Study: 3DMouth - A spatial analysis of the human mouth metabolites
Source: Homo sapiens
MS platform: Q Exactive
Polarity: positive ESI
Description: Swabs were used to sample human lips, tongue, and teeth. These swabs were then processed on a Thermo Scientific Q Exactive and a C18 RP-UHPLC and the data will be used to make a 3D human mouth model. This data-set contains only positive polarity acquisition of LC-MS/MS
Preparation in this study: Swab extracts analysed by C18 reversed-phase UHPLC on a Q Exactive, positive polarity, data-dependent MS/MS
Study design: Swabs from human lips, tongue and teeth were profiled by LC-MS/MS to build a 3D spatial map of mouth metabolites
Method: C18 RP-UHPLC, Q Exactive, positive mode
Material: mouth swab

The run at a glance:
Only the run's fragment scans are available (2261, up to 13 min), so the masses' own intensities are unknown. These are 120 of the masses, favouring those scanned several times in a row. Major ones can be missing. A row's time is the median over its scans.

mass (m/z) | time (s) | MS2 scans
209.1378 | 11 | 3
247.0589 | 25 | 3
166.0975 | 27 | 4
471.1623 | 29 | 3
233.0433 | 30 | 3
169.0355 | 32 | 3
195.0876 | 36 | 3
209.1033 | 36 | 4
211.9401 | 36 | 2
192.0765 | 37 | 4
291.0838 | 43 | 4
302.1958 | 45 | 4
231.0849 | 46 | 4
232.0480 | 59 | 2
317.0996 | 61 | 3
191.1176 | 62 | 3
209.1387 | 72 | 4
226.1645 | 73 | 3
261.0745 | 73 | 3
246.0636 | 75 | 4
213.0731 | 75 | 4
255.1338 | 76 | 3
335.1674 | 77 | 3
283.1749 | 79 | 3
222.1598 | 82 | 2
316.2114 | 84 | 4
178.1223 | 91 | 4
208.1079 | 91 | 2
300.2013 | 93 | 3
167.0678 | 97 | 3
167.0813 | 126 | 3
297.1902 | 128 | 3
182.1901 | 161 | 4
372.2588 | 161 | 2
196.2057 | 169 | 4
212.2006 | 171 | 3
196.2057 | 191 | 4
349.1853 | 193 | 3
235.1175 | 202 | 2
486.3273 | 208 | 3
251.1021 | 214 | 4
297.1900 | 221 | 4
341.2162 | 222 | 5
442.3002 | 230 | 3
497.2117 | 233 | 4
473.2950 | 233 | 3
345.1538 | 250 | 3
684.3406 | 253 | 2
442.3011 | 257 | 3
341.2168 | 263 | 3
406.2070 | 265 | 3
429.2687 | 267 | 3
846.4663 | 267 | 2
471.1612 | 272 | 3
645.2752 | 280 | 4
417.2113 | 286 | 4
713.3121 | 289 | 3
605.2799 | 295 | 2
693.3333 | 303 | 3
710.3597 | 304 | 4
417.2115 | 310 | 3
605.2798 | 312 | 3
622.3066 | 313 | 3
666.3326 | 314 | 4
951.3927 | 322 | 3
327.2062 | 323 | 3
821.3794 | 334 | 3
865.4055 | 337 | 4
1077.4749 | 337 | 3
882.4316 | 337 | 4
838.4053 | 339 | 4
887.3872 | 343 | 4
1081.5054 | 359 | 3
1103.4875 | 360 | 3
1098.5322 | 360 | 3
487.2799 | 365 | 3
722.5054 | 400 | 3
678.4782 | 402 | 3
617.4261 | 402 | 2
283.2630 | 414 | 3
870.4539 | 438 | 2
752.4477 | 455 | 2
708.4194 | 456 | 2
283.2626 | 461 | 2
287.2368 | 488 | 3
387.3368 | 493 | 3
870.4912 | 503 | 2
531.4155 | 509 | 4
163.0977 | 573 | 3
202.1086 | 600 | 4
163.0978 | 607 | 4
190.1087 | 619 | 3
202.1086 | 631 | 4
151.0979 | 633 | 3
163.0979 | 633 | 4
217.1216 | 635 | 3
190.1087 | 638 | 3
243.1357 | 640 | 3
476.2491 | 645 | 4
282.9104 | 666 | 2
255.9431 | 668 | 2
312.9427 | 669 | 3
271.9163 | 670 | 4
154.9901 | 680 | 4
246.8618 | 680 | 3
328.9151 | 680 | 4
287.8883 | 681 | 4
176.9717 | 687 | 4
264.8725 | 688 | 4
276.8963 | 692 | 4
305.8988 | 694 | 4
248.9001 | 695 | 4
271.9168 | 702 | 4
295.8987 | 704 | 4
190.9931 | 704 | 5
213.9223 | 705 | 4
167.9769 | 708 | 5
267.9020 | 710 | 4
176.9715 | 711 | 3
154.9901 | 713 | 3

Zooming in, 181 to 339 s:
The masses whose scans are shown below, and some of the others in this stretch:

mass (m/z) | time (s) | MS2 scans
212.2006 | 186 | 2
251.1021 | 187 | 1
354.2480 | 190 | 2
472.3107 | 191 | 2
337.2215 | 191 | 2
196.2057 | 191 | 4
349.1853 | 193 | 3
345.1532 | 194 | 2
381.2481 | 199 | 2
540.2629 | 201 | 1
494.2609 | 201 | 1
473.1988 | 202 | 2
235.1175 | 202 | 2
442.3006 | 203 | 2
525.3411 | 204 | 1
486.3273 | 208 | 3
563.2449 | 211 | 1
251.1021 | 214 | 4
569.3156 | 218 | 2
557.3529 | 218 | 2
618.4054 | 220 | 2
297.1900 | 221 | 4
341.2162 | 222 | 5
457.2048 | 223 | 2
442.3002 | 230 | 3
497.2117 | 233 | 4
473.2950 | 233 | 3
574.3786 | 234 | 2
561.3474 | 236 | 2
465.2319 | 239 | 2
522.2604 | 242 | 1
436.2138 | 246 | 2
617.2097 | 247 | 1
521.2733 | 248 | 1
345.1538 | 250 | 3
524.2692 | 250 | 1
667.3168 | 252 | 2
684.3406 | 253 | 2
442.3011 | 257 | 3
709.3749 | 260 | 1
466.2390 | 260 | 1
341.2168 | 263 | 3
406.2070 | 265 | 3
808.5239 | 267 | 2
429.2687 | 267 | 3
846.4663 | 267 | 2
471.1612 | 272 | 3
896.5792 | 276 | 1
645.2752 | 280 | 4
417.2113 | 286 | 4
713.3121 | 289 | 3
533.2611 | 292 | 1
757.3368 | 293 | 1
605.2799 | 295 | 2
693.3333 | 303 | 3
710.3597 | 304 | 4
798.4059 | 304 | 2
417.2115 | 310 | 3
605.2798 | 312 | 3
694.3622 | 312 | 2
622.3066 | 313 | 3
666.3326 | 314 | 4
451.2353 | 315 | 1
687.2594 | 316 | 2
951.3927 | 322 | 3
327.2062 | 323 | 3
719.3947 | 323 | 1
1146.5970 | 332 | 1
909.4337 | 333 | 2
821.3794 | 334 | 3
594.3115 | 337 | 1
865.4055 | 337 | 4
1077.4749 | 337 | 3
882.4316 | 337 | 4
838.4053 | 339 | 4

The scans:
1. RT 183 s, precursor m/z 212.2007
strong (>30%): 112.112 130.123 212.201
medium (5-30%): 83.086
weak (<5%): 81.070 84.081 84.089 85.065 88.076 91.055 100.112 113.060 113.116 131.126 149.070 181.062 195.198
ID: C13H26NO+; most likely C13H25NO as [M+H]+. No structure assigned.
Peak assignments:
- 83.086: C6H11+
- 85.065: C5H9O+
- 100.112: C6H14N+
- 112.112: C7H14N+
- 130.123: C7H16NO+
- 212.201: precursor

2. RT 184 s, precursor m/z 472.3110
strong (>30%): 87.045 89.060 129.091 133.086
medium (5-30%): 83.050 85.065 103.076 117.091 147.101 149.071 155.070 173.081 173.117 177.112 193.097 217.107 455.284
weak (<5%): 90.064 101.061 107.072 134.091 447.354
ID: C21H46NO10+; most likely C21H42O10 as [M+NH4]+. No structure assigned. Likely class: Organooxygen compounds.
Peak assignments:
- 83.050: C5H7O+
- 85.065: C5H9O+
- 87.045: C4H7O2+
- 89.060: C4H9O2+
- 103.076: C5H11O2+
- 117.091: C6H13O2+
- 129.091: C7H13O2+
- 147.101: C7H15O3+
- 173.081: C8H13O4+
- 173.117: C9H17O3+
- 177.112: C8H17O4+
- 217.107: C10H17O5+
- 455.284: C21H43O10+
Chance of each structure for C21H42O10 [M+NH4]+:
- 46% C=CCOCCOCCOCCOCCOCCOCCOCCOCCOCCO
- 54% not listed

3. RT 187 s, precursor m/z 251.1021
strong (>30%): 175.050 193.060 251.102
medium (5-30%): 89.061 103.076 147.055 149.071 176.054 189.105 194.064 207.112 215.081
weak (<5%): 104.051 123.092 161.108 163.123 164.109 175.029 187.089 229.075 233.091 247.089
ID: C12H15N2O4+; most likely C12H14N2O4 as [M+H]+. No structure assigned.
Peak assignments:
- 103.076: C5H11O2+
- 123.092: C7H11N2+
- 147.055: C8H7N2O+
- 149.071: C8H9N2O+
- 161.108: C10H13N2+
- 163.123: C10H15N2+
- 175.050: C9H7N2O2+
- 193.060: C9H9N2O3+
- 207.112: C11H15N2O2+
- 215.081: C12H11N2O2+
- 233.091: C12H13N2O3+
- 251.102: precursor

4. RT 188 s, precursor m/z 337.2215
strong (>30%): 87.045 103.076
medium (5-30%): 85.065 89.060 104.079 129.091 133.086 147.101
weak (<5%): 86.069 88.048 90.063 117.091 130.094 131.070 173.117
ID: C16H33O7+; most likely C16H32O7 as [M+H]+. No structure assigned. Likely class: Organooxygen compounds.
Peak assignments:
- 85.065: C5H9O+
- 87.045: C4H7O2+
- 89.060: C4H9O2+
- 103.076: C5H11O2+
- 129.091: C7H13O2+
- 147.101: C7H15O3+
Chance of each structure for C16H32O7 [M+H]+:
- 45% C=CCOCCOCCOCCOCCOCCOCCOC
- 55% not listed

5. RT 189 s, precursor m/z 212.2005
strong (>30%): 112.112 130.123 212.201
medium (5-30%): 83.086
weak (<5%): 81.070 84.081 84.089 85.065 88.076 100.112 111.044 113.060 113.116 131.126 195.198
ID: C13H26NO+; most likely C13H25NO as [M+H]+. No structure assigned.
Peak assignments:
- 83.086: C6H11+
- 112.112: C7H14N+
- 130.123: C7H16NO+
- 212.201: precursor
Chance of each structure for C13H25NO [M+H]+:
- 9% N-cyclohexyl-N-methylcyclohexanamine oxide, C[N+]([O-])(C1CCCCC1)C1CCCCC1 (in silico)
- 7% 2-[cyclohexyl(methyl)amino]cyclohexan-1-ol, CN(C1CCCCC1)C1CCCCC1O
- 84% not listed

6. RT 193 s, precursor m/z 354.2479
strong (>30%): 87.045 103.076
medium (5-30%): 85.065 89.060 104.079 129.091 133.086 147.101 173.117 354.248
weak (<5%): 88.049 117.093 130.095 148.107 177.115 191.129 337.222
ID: Comes out with scan 4, and the two masses fit one molecule, C16H32O7, as [M+H]+ there and [M+NH4]+ here. So this ion is probably C16H36NO7+.
Peak assignments:
- 85.065: C5H9O+
- 87.045: C4H7O2+
- 89.060: C4H9O2+
- 103.076: C5H11O2+
- 129.091: C7H13O2+
- 147.101: C7H15O3+
- 173.117: C9H17O3+
- 354.248: precursor

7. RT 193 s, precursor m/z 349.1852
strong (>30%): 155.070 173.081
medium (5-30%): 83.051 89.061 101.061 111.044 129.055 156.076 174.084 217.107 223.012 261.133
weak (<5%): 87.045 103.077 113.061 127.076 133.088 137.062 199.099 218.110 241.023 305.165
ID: C16H29O8+; most likely C16H28O8 as [M+H]+. No structure assigned.
Peak assignments:
- 111.044: C6H7O2+
- 127.076: C7H11O2+
- 129.055: C6H9O3+
- 173.081: C8H13O4+
- 217.107: C10H17O5+
- 261.133: C12H21O6+

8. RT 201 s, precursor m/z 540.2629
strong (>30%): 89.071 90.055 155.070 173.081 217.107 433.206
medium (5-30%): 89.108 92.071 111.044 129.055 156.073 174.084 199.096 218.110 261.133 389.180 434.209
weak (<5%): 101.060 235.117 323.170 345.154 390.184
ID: Best ion formula, uncertain: C23H42NO13+.
Peak assignments:
- 111.044: C6H7O2+
- 129.055: C6H9O3+
- 173.081: C8H13O4+
- 199.096: C10H15O4+
- 217.107: C10H17O5+
- 261.133: C12H21O6+
- 323.170: C14H27O8+
- 389.180: C18H29O9+
- 433.206: C20H33O10+

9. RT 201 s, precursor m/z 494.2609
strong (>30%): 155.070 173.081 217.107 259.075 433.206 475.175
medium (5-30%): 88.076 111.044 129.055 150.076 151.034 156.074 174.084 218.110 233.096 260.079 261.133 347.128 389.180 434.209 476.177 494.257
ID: Small ions: 88.076 C4H10NO+.

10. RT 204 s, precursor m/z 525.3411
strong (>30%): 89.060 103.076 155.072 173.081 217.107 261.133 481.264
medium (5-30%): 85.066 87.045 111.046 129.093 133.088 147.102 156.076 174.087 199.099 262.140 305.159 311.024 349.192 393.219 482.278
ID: Small ions: 103.076 C5H11O2+, 89.060 C4H9O2+, 87.045 C4H7O2+.

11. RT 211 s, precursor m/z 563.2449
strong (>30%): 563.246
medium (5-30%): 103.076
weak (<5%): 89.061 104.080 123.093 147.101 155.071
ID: C24H44KO12+; most likely C24H44O12 as [M+K]+. No structure assigned. This ion alone may not settle the call.
Peak assignments:
- 103.076: C5H11O2+
- 147.101: C7H15O3+
- 563.246: precursor

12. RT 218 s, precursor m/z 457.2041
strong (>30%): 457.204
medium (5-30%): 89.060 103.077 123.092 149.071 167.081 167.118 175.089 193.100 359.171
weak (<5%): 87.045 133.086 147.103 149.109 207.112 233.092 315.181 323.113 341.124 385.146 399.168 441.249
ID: Ion formula C20H34NaO10+; adduct and structure open. This ion alone may not settle the call.

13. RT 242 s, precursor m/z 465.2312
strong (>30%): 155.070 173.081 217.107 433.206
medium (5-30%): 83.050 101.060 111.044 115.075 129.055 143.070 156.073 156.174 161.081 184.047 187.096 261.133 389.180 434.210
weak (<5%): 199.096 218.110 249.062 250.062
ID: C21H37O11+; most likely C21H36O11 as [M+H]+. No structure assigned. Likely class: Carboxylic acids and derivatives.
Peak assignments:
- 83.050: C5H7O+
- 101.060: C5H9O2+
- 111.044: C6H7O2+
- 115.075: C6H11O2+
- 129.055: C6H9O3+
- 143.070: C7H11O3+
- 161.081: C7H13O4+
- 173.081: C8H13O4+
- 187.096: C9H15O4+
- 217.107: C10H17O5+
- 249.062: C9H13O8+
- 261.133: C12H21O6+
- 389.180: C18H29O9+
- 433.206: C20H33O10+

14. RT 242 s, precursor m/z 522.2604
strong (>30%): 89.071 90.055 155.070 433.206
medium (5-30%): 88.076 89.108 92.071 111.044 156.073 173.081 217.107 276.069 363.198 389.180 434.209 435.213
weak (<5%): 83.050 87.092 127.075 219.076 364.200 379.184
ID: Small ions: 92.071 C3H10NO2+, 90.055 C3H8NO2+, 89.108 C4H13N2+, 89.071 C3H9N2O+, 88.076 C4H10NO+.

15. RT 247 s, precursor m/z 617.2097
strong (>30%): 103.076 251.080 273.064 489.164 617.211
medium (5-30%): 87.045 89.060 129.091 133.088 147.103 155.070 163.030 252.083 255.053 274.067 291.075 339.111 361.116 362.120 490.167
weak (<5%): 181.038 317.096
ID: Small ions: 103.076 C5H11O2+, 89.060 C4H9O2+, 87.045 C4H7O2+.

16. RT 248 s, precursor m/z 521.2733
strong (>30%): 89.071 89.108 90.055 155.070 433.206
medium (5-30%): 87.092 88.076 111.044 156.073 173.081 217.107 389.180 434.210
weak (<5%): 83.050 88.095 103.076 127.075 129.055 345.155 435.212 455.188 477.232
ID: Small ions: 90.055 C3H8NO2+, 89.108 C4H13N2+, 89.071 C3H9N2O+, 88.076 C4H10NO+, 87.092 C4H11N2+.

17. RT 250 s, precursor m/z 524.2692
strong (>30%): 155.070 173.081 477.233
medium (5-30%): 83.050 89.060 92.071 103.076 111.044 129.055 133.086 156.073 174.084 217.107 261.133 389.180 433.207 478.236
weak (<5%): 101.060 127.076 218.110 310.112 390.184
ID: Small ions: 103.076 C5H11O2+, 92.071 C3H10NO2+, 89.060 C4H9O2+, 83.050 C5H7O+.

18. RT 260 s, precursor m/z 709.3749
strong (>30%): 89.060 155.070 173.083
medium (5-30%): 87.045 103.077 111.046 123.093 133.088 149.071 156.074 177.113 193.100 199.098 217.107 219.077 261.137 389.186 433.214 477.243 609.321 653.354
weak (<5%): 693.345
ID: Small ions: 89.060 C4H9O2+, 87.045 C4H7O2+.

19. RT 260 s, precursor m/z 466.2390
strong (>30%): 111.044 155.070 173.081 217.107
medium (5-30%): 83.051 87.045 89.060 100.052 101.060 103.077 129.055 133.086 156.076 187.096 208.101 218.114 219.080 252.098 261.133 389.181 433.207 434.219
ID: Small ions: 111.044 C6H7O2+, 101.060 C5H9O2+, 89.060 C4H9O2+.

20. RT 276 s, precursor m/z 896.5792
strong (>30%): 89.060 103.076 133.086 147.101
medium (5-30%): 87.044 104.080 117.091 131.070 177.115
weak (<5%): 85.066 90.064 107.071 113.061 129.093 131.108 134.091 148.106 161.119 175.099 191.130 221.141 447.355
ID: Small ions: 103.076 C5H11O2+, 89.060 C4H9O2+, 87.044 C4H7O2+.

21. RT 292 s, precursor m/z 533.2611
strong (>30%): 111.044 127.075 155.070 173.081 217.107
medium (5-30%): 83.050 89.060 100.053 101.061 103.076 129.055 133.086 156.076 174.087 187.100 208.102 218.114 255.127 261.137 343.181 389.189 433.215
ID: Small ions: 111.044 C6H7O2+, 103.076 C5H11O2+, 89.060 C4H9O2+, 83.050 C5H7O+.

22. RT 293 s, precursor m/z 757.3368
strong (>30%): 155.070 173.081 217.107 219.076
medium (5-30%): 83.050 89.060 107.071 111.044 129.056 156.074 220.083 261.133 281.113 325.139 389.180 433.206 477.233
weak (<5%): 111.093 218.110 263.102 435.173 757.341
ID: Small ions: 111.044 C6H7O2+, 107.071 C4H11O3+, 89.060 C4H9O2+.

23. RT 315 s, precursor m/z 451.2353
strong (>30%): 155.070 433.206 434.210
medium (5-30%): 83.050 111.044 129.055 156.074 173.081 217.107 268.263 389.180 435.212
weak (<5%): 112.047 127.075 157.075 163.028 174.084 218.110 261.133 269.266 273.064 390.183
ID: C20H36NO10+; most likely C20H32O10 as [M+NH4]+. No structure assigned. Likely class: Carboxylic acids and derivatives. The selected precursor is its M+1 isotope peak.

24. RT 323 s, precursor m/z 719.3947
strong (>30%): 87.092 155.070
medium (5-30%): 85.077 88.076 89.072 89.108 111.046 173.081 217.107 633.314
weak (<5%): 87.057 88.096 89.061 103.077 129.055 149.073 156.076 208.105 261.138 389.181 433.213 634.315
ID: Small ions: 89.108 C4H13N2+, 88.076 C4H10NO+, 87.092 C4H11N2+, 85.077 C4H9N2+.

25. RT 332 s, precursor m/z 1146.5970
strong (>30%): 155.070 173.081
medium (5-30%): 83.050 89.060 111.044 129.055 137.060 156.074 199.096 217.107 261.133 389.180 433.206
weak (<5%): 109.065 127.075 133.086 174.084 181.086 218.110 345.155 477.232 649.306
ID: Small ions: 89.060 C4H9O2+, 83.050 C5H7O+.

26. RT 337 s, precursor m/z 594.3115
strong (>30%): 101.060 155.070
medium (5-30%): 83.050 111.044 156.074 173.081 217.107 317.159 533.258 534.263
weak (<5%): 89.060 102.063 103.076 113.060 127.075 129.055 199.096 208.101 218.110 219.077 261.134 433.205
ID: Small ions: 111.044 C6H7O2+, 101.060 C5H9O2+, 83.050 C5H7O+.

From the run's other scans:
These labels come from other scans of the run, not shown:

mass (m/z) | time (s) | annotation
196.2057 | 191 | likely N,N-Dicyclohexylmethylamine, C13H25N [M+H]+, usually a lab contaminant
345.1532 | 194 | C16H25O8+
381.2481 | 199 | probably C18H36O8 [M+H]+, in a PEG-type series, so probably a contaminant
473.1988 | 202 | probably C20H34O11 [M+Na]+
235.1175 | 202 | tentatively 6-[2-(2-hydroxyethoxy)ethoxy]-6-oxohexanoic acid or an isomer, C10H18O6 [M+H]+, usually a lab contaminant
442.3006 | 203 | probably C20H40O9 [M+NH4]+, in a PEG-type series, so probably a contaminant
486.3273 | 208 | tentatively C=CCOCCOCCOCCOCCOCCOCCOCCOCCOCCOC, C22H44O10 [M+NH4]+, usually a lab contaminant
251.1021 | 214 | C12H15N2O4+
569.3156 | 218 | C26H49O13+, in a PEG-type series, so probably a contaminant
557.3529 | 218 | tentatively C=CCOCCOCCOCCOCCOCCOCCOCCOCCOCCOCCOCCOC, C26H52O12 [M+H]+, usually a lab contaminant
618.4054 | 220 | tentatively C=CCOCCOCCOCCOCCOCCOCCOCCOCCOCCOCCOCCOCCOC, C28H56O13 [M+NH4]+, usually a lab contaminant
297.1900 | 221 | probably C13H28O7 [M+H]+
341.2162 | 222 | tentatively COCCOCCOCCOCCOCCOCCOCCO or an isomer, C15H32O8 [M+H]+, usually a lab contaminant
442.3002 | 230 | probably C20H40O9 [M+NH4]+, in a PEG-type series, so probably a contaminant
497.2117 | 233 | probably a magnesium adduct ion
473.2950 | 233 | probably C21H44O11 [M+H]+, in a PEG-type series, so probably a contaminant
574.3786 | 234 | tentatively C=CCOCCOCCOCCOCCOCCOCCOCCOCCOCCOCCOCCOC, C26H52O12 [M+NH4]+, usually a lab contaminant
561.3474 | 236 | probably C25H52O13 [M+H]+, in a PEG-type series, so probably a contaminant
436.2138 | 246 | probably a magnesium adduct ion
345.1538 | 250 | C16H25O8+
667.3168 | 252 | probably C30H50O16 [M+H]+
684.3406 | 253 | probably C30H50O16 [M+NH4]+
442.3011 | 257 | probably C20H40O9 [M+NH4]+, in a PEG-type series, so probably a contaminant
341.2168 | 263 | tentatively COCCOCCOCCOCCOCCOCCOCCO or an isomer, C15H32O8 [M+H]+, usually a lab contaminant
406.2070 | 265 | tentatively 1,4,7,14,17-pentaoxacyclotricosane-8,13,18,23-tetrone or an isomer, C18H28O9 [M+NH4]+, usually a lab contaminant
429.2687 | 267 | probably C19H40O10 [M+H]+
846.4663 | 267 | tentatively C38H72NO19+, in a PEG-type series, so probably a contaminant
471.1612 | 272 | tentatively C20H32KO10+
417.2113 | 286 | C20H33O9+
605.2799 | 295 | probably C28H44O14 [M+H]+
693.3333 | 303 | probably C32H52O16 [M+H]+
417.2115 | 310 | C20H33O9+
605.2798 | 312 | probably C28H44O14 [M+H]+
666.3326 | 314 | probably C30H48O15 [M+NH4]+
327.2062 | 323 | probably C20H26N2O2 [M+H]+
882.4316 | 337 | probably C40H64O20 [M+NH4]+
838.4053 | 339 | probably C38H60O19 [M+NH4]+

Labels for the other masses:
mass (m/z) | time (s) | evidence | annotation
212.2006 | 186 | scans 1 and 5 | probably C13H25NO [M+H]+
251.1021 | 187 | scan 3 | probably C12H14N2O4 [M+H]+
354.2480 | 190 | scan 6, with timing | probably [M+NH4]+ of the molecule that gives 337.2215 (C16H32O7), in a PEG-type series, so probably a contaminant
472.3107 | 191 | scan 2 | probably C21H42O10 [M+NH4]+
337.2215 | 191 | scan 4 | probably C16H32O7 [M+H]+, in a PEG-type series, so probably a contaminant
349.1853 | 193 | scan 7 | probably C16H28O8 [M+H]+, in a PEG-type series, so probably a contaminant
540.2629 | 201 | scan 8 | tentatively C23H42NO13+
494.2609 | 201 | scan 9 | unassigned
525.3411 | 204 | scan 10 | unassigned
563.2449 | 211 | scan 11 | probably C24H44O12 [M+K]+
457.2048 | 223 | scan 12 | probably C20H34NaO10+
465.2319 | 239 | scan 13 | probably C21H36O11 [M+H]+
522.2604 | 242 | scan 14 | unassigned
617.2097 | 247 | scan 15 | unassigned
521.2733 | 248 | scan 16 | unassigned
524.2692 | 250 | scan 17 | unassigned
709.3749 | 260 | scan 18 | unassigned
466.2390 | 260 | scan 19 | unassigned
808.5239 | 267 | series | likely an ethoxylated polymer, in a series with steps of C2H4O
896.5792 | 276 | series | likely an ethoxylated polymer, in a series with steps of C2H4O
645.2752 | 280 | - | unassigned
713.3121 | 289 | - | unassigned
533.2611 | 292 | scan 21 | unassigned
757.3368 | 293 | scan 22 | unassigned
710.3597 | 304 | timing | probably [M+NH4]+ of the molecule that gives 693.3333 (C32H52O16)
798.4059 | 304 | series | likely an ethoxylated polymer, in a series with steps of C2H4O
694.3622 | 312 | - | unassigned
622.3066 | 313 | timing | probably [M+NH4]+ of the molecule that gives 605.2798 (C28H44O14)
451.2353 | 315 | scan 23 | perhaps an isotope peak of C20H36NO10+
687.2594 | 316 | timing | probably [M+K]+ of the molecule that gives 666.3326 (C30H48O15)
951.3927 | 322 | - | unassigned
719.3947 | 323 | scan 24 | unassigned
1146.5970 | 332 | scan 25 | unassigned
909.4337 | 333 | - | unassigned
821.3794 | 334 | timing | probably [M+H]+ of the molecule that gives 838.4053 (C38H60O19)
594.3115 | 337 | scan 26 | unassigned
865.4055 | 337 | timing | probably [M+H]+ of the molecule that gives 882.4316 (C40H64O20)
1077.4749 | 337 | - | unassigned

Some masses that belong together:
- At 191 s, 2 masses probably come from one molecule, C16H32O7, in a PEG-type series, so probably a contaminant: 337.2215 [M+H]+ and 354.2480 [M+NH4]+.
- At 303 s, 2 masses probably come from one molecule, C32H52O16: 693.3333 [M+H]+ and 710.3597 [M+NH4]+.
- At 312 s, 2 masses probably come from one molecule, C28H44O14: 605.2798 [M+H]+ and 622.3066 [M+NH4]+.
- At 314 s, 2 masses probably come from one molecule, C30H48O15: 666.3326 [M+NH4]+ and 687.2594 [M+K]+.
- At 337 s, 2 masses probably come from one molecule, C40H64O20: 882.4316 [M+NH4]+ and 865.4055 [M+H]+.
- At 339 s, 2 masses probably come from one molecule, C38H60O19: 838.4053 [M+NH4]+ and 821.3794 [M+H]+.